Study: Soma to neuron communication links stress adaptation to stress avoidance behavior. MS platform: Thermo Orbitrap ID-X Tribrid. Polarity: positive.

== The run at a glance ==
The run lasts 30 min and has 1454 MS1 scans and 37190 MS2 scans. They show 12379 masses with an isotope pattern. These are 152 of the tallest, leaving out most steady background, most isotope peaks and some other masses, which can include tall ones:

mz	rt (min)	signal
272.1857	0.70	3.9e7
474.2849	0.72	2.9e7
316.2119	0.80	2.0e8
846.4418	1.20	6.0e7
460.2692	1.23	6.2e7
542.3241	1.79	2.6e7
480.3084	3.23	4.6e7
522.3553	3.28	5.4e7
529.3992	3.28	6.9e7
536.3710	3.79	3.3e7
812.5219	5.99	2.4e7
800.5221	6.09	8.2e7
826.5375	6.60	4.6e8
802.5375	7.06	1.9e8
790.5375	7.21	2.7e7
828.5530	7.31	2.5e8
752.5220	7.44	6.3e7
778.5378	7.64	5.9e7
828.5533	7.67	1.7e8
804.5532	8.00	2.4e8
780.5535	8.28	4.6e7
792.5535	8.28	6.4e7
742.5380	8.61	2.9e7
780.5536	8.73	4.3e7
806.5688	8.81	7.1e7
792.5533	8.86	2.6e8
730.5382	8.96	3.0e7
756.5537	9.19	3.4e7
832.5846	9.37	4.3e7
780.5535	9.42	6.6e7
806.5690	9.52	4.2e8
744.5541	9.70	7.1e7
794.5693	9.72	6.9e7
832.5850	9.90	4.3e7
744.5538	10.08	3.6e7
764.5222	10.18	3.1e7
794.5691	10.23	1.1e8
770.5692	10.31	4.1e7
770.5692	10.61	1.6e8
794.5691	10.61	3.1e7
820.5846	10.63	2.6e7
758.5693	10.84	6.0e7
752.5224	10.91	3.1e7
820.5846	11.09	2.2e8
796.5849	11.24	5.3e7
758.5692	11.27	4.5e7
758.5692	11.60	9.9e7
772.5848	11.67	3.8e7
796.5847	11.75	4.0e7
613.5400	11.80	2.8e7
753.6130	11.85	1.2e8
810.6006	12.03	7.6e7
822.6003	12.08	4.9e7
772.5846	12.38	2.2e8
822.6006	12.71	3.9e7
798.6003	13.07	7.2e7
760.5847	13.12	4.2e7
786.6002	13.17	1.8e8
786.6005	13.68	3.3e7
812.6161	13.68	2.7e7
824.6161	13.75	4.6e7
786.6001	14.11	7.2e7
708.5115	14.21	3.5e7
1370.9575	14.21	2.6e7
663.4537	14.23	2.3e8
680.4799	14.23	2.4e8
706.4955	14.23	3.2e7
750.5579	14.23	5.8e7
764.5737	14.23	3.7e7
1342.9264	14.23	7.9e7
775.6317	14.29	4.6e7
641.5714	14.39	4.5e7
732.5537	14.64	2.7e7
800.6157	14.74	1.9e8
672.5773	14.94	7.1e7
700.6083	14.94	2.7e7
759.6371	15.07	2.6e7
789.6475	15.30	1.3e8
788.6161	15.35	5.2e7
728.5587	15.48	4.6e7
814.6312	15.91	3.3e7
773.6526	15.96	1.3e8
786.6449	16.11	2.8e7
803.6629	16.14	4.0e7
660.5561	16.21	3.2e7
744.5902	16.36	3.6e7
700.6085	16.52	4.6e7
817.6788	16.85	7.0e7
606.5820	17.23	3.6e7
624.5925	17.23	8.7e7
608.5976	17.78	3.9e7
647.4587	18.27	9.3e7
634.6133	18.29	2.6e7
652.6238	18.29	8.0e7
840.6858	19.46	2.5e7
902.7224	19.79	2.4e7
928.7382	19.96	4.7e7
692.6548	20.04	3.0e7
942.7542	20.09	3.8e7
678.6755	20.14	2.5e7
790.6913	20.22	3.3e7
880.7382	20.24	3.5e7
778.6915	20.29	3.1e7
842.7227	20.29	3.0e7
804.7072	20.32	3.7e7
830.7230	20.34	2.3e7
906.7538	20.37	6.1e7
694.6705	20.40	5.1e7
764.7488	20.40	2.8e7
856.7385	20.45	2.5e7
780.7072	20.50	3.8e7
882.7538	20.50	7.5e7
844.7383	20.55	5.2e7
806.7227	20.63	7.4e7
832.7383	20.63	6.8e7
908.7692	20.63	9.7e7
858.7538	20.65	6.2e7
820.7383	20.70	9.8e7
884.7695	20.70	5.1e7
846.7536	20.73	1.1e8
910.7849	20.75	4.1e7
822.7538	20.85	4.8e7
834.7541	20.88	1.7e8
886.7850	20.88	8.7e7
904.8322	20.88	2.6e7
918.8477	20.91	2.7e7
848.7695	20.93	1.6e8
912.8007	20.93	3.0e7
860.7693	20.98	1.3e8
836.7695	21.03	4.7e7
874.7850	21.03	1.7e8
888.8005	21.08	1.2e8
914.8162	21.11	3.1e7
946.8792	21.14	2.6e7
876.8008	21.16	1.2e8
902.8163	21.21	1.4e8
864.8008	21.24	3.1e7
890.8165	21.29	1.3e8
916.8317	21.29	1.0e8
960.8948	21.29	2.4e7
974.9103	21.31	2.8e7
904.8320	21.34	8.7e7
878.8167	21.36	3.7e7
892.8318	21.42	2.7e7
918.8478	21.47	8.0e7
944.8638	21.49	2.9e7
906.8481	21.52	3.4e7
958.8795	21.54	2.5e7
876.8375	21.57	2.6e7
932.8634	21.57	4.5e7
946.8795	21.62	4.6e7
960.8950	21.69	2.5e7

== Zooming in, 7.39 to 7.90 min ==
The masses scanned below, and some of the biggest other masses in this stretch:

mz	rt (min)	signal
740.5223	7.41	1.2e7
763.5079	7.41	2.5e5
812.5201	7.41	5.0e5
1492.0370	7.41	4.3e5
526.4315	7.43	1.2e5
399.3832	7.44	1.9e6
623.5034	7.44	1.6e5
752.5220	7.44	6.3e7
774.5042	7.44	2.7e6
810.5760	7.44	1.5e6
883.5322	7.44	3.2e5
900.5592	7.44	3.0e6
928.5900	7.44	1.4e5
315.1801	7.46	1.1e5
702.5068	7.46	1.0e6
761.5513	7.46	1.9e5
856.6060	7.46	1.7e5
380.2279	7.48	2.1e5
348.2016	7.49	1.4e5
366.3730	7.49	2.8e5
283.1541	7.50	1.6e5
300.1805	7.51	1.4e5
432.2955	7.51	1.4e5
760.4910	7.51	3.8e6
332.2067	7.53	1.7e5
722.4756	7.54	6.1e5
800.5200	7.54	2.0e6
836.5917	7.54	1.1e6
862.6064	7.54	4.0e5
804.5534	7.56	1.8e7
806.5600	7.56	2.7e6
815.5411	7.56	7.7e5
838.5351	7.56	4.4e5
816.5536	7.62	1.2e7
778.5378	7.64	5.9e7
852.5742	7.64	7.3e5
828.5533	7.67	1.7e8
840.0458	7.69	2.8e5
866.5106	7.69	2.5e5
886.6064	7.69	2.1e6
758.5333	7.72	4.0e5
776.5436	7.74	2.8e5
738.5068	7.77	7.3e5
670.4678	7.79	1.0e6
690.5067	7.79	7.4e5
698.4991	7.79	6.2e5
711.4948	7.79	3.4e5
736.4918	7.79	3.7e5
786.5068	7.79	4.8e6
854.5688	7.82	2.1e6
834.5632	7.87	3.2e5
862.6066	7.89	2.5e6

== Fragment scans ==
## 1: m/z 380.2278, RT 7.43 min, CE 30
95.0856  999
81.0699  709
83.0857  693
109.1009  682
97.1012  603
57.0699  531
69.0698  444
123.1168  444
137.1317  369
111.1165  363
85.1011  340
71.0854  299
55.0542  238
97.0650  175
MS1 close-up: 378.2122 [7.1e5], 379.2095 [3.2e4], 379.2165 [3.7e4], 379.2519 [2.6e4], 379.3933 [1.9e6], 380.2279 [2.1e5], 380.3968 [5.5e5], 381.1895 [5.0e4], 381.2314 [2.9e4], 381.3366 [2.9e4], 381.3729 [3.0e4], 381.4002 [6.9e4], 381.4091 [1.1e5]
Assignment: The ion is C17H34NO8+. Another ion of the same compound would help confirm this. Estimated probability 0.93.
Fragment ions: 137.1317 C10H17+ | 123.1168 C9H15+ | 111.1165 C8H15+ | 109.1009 C8H13+ | 97.1012 C7H13+ | 97.0650 C6H9O+ | 95.0856 C7H11+ | 85.1011 C6H13+ | 83.0857 C6H11+ | 81.0699 C6H9+ | 71.0854 C5H11+ | 69.0698 C5H9+ | 57.0699 C4H9+ | 55.0542 C4H7+

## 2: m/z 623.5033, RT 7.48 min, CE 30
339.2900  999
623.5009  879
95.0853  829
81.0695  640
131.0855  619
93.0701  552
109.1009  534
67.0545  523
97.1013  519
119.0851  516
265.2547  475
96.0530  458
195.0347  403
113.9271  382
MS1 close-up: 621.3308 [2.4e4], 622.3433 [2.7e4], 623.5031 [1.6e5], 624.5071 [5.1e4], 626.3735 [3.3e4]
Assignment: Best ion formula, uncertain: C41H67O4+. Estimated probability 0.67.
Fragment ions: 623.5009 C41H67O4+ (precursor) | 131.0855 C10H11+ | 119.0851 C9H11+ | 109.1009 C8H13+ | 97.1013 C7H13+ | 95.0853 C7H11+ | 93.0701 C7H9+ | 81.0695 C6H9+ | 67.0545 C5H7+

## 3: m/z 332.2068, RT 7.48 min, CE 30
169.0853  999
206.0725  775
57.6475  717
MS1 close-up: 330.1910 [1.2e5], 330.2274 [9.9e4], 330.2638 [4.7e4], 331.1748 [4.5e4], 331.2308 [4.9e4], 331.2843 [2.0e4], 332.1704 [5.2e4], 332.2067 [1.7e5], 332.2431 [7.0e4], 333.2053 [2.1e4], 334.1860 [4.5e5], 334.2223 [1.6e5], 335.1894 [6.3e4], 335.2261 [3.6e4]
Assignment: Best ion formula, uncertain: C16H30NO6+. This scan alone may not settle the call. Much of the strong signal is not assigned to this ion.

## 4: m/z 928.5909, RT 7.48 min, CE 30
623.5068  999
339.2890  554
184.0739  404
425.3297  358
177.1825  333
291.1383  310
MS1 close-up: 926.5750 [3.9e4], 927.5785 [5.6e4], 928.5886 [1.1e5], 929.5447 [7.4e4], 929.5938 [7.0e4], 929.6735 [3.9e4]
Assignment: Best ion formula, uncertain: C49H87NO13P+. Estimated probability 0.69.
Fragment ions: 623.5068 C34H71O9+ | 339.2890 C21H39O3+ | 291.1383 C20H19O2+ | 184.0739 C5H15NO4P+

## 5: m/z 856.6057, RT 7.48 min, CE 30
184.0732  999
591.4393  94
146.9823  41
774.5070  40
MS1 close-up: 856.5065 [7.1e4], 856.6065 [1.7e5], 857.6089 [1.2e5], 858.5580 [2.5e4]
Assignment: A weak lead: PS 41:3, C47H86NO10P, [M+H]+. This scan alone may not settle the call. Estimated probability 0.67.
Fragment ions: 184.0732 C5H15NO4P+

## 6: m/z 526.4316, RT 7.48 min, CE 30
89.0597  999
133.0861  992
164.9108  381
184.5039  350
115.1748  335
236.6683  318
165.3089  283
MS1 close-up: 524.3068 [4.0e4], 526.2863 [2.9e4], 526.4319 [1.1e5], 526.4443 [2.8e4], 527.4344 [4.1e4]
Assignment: Likely formula C27H56O8 ([M+NH4]+, ion C27H60NO8+). This scan alone may not settle the call. Estimated probability 0.83.
Chance of each structure for C27H56O8 [M+NH4]+: CCCCCCCCCCCCCOCCOCCOCCOCCOCCOCCOCCO: 21% | CCCCCCCCCCCC(C)OCCOCCOCCOCCOCCOCCOCCO (in silico): 5% | other: 74%

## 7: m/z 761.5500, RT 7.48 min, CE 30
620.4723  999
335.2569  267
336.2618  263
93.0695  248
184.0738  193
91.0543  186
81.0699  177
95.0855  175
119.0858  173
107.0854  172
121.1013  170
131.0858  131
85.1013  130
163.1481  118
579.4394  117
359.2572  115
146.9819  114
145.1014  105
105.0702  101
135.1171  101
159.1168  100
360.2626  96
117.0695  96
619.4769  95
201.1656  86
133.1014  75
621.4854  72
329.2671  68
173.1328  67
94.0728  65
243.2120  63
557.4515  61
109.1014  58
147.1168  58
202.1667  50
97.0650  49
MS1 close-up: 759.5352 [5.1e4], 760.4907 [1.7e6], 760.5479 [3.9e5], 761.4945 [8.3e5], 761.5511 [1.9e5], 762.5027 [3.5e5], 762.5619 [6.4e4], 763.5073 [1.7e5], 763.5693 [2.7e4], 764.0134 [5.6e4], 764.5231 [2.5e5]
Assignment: Fragments with one fitting formula: 163.1481 C12H19+, 159.1168 C12H15+, 147.1168 C11H15+, 133.1014 C10H13+, 121.1013 C9H13+, 119.0858 C9H11+, 117.0695 C9H9+, 109.1014 C8H13+, 107.0854 C8H11+, 105.0702 C8H9+, 95.0855 C7H11+, 93.0695 C7H9+, 91.0543 C7H7+, 85.1013 C6H13+, 81.0699 C6H9+. Often a marker: 91.0543 (benzyl or tropylium); isomers are possible. No formula scored well. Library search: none. The spectrum may be mixed.

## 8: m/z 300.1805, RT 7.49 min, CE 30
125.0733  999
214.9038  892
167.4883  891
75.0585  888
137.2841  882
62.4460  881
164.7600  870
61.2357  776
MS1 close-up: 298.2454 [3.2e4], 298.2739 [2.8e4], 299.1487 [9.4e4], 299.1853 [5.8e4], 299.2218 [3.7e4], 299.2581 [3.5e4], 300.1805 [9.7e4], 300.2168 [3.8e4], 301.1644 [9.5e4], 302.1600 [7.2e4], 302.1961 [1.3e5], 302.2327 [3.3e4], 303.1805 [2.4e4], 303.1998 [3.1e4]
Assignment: Best ion formula, uncertain: C15H26NO5+. This scan alone may not settle the call. Much of the strong signal is not assigned to this ion.

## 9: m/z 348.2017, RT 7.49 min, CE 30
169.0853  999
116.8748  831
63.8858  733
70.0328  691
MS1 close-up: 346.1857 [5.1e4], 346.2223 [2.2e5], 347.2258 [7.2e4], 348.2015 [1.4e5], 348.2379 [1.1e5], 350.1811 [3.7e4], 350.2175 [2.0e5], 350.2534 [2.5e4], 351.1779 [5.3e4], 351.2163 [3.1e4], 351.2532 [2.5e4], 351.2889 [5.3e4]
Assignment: Best ion formula, uncertain: C16H30NO7+. This scan alone may not settle the call. Much of the strong signal is not assigned to this ion.

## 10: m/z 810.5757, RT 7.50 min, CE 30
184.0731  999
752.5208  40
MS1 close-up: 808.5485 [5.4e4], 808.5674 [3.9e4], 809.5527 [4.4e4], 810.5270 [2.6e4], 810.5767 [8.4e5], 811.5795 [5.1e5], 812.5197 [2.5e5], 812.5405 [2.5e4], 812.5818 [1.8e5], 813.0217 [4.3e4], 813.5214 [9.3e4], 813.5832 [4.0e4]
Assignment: Best ion formula, uncertain: C42H83NO11P+. The selected precursor is its M+2 isotope peak. Estimated probability 0.74.

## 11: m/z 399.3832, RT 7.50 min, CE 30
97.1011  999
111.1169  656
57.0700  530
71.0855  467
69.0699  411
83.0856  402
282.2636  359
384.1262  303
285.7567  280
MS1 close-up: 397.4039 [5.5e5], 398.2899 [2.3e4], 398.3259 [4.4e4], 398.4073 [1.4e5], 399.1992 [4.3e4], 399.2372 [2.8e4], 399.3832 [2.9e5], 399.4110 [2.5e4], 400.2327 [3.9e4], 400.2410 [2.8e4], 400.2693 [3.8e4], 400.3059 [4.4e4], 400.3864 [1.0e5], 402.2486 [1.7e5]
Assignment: Likely formula C25H50O3 ([M+H]+, ion C25H51O3+). Estimated probability 0.93.
Fragment ions: 111.1169 C8H15+ | 97.1011 C7H13+ | 83.0856 C6H11+ | 71.0855 C5H11+ | 69.0699 C5H9+ | 57.0700 C4H9+

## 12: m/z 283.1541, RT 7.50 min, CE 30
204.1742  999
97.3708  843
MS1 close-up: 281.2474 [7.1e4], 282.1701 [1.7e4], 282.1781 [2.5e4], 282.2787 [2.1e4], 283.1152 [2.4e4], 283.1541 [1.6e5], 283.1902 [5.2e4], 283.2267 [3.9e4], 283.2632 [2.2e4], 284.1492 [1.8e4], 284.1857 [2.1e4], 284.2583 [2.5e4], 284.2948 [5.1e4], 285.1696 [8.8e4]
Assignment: Best ion formula, uncertain: C15H23O5+. This scan alone may not settle the call. Much of the strong signal is not assigned to this ion.

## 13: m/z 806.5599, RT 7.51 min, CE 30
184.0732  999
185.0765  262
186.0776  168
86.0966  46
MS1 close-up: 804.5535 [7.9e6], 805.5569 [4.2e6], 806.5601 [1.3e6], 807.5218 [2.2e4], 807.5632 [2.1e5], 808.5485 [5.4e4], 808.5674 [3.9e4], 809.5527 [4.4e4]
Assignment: Likely the lipid PC 38:7 (C46H78NO8P, [M+H]+). The selected precursor is its M+2 isotope peak. Estimated probability 0.70.

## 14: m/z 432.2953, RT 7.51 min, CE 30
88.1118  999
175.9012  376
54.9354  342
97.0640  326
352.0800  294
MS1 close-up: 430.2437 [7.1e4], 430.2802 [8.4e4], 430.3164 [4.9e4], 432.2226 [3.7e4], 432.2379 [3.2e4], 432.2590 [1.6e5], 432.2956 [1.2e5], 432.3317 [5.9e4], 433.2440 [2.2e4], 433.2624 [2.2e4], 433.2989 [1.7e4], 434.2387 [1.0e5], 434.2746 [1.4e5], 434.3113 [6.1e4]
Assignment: Best ion formula, uncertain: C22H42NO7+. This scan alone may not settle the call. Estimated probability 0.70. The spectrum may be mixed.
Fragment ions: 97.0640 C6H9O+ | 88.1118 C5H14N+

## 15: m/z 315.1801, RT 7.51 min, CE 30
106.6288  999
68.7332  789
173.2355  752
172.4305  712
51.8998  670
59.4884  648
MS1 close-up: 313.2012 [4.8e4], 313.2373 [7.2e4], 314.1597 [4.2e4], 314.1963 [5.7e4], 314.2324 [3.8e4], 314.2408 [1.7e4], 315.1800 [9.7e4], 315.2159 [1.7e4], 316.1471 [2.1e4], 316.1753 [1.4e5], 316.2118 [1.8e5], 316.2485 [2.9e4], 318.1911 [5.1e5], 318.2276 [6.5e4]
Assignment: Best ion formula, uncertain: C16H27O6+. Another ion of the same compound would help confirm this. Much of the strong signal is not assigned to this ion.

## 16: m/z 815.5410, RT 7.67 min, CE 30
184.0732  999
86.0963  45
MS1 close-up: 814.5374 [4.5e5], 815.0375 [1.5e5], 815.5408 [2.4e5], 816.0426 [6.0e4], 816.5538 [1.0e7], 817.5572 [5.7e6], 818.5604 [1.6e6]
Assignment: Likely the lipid PE 42:9 (C47H76NO8P, [M+H]+). The selected precursor is its M+1 isotope peak. Estimated probability 0.86.

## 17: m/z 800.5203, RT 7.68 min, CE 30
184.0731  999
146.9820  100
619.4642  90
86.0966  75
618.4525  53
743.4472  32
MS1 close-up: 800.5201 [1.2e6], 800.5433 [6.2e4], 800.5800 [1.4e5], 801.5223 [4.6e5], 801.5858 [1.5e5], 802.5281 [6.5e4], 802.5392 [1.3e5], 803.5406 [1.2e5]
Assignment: The ion is C44H76NNaO8P+. Estimated probability 0.96. Class: Glycerophospholipids. This scan alone may not settle the call.
Fragment ions: 146.9820 C2H5NaO4P+ | 86.0966 C5H12N+

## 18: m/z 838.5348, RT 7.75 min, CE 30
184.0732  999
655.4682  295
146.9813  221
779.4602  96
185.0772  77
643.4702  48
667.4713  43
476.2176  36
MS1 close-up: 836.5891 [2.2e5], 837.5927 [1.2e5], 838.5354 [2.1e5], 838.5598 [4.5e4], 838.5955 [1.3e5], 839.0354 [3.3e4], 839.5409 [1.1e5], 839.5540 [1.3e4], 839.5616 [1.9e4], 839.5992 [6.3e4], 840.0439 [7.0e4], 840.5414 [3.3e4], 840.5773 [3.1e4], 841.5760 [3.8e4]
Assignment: Best ion formula, uncertain: C44H82KNO9P+. Another ion of the same compound would help confirm this. Estimated probability 0.71.
Fragment ions: 779.4602 C41H73KO9P+ loss of C3H9N

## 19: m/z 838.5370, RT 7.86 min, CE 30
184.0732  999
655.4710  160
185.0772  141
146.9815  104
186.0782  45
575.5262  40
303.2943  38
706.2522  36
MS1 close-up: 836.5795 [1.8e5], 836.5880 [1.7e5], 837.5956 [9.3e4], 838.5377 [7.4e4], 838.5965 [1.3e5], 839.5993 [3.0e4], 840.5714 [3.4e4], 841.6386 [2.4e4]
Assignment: Best ion formula, uncertain: C47H78NNaO8P+. Estimated probability 0.50. The spectrum may be mixed.
Fragment ions: 655.4710 C44H63O4+ | 146.9815 C2H5NaO4P+

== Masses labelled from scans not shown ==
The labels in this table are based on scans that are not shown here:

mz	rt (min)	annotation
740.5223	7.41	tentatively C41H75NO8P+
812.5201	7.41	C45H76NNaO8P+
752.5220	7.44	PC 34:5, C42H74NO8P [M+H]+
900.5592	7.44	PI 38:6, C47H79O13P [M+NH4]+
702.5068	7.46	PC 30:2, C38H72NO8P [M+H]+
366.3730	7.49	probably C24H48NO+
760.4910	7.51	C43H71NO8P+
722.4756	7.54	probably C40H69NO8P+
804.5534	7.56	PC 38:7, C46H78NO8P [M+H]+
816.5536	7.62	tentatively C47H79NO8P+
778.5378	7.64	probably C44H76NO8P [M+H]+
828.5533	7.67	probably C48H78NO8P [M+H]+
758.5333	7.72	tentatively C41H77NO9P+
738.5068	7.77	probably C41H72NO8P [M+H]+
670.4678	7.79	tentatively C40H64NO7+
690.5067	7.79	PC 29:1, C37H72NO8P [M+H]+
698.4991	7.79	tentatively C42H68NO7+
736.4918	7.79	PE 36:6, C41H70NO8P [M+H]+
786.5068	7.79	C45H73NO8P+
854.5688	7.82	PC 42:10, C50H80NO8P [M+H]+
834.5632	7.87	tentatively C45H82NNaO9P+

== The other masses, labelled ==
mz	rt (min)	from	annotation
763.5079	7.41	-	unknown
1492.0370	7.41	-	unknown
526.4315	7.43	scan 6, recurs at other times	probably C27H56O8 [M+NH4]+ (perhaps background, or a peak's tail)
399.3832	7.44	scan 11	probably C25H50O3 [M+H]+
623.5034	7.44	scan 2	tentatively C41H67O4+
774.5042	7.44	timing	probably [M+Na]+ of the molecule that gives 752.5220 (PC 34:5)
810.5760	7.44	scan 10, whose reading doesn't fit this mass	unknown
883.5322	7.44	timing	probably [M+H]+ of the molecule that gives 900.5592 (PI 38:6)
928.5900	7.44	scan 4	tentatively C49H87NO13P+
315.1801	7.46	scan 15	tentatively C16H27O6+ (the spectrum may be mixed)
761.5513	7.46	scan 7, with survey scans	probably an isotope peak of 760.5483
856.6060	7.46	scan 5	tentatively PS 41:3, C47H86NO10P [M+H]+
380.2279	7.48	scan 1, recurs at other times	probably C17H34NO8+ (perhaps background, or a peak's tail)
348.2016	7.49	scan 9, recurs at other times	tentatively C16H30NO7+ (the spectrum may be mixed) (perhaps background, or a peak's tail)
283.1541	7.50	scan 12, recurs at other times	tentatively C15H23O5+ (the spectrum may be mixed) (perhaps background, or a peak's tail)
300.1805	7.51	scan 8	tentatively C15H26NO5+ (the spectrum may be mixed)
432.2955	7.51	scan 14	tentatively C22H42NO7+ (the spectrum may be mixed)
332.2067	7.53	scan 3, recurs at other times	tentatively C16H30NO6+ (the spectrum may be mixed) (perhaps background, or a peak's tail)
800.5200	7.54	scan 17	probably C44H76NNaO8P+
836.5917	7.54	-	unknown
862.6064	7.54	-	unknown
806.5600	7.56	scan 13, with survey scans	probably an isotope peak of 804.5534
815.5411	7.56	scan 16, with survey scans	probably an isotope peak of 814.5379
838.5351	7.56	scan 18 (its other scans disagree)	tentatively C44H82KNO9P+
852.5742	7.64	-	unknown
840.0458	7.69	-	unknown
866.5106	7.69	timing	probably [M+K]+ of the molecule that gives 828.5533 (C48H78NO8P)
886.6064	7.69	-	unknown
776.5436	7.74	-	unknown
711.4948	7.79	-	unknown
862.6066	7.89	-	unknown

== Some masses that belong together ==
- At 7.44 min, 2 masses probably come from one molecule, PC 34:5 (C42H74NO8P): 752.5220 [M+H]+ and 774.5042 [M+Na]+.
- At 7.44 min, 2 masses probably come from one molecule, PI 38:6 (C47H79O13P): 900.5592 [M+NH4]+ and 883.5322 [M+H]+.
- At 7.67 min, 2 masses probably come from one molecule, C48H78NO8P: 828.5533 [M+H]+ and 866.5106 [M+K]+.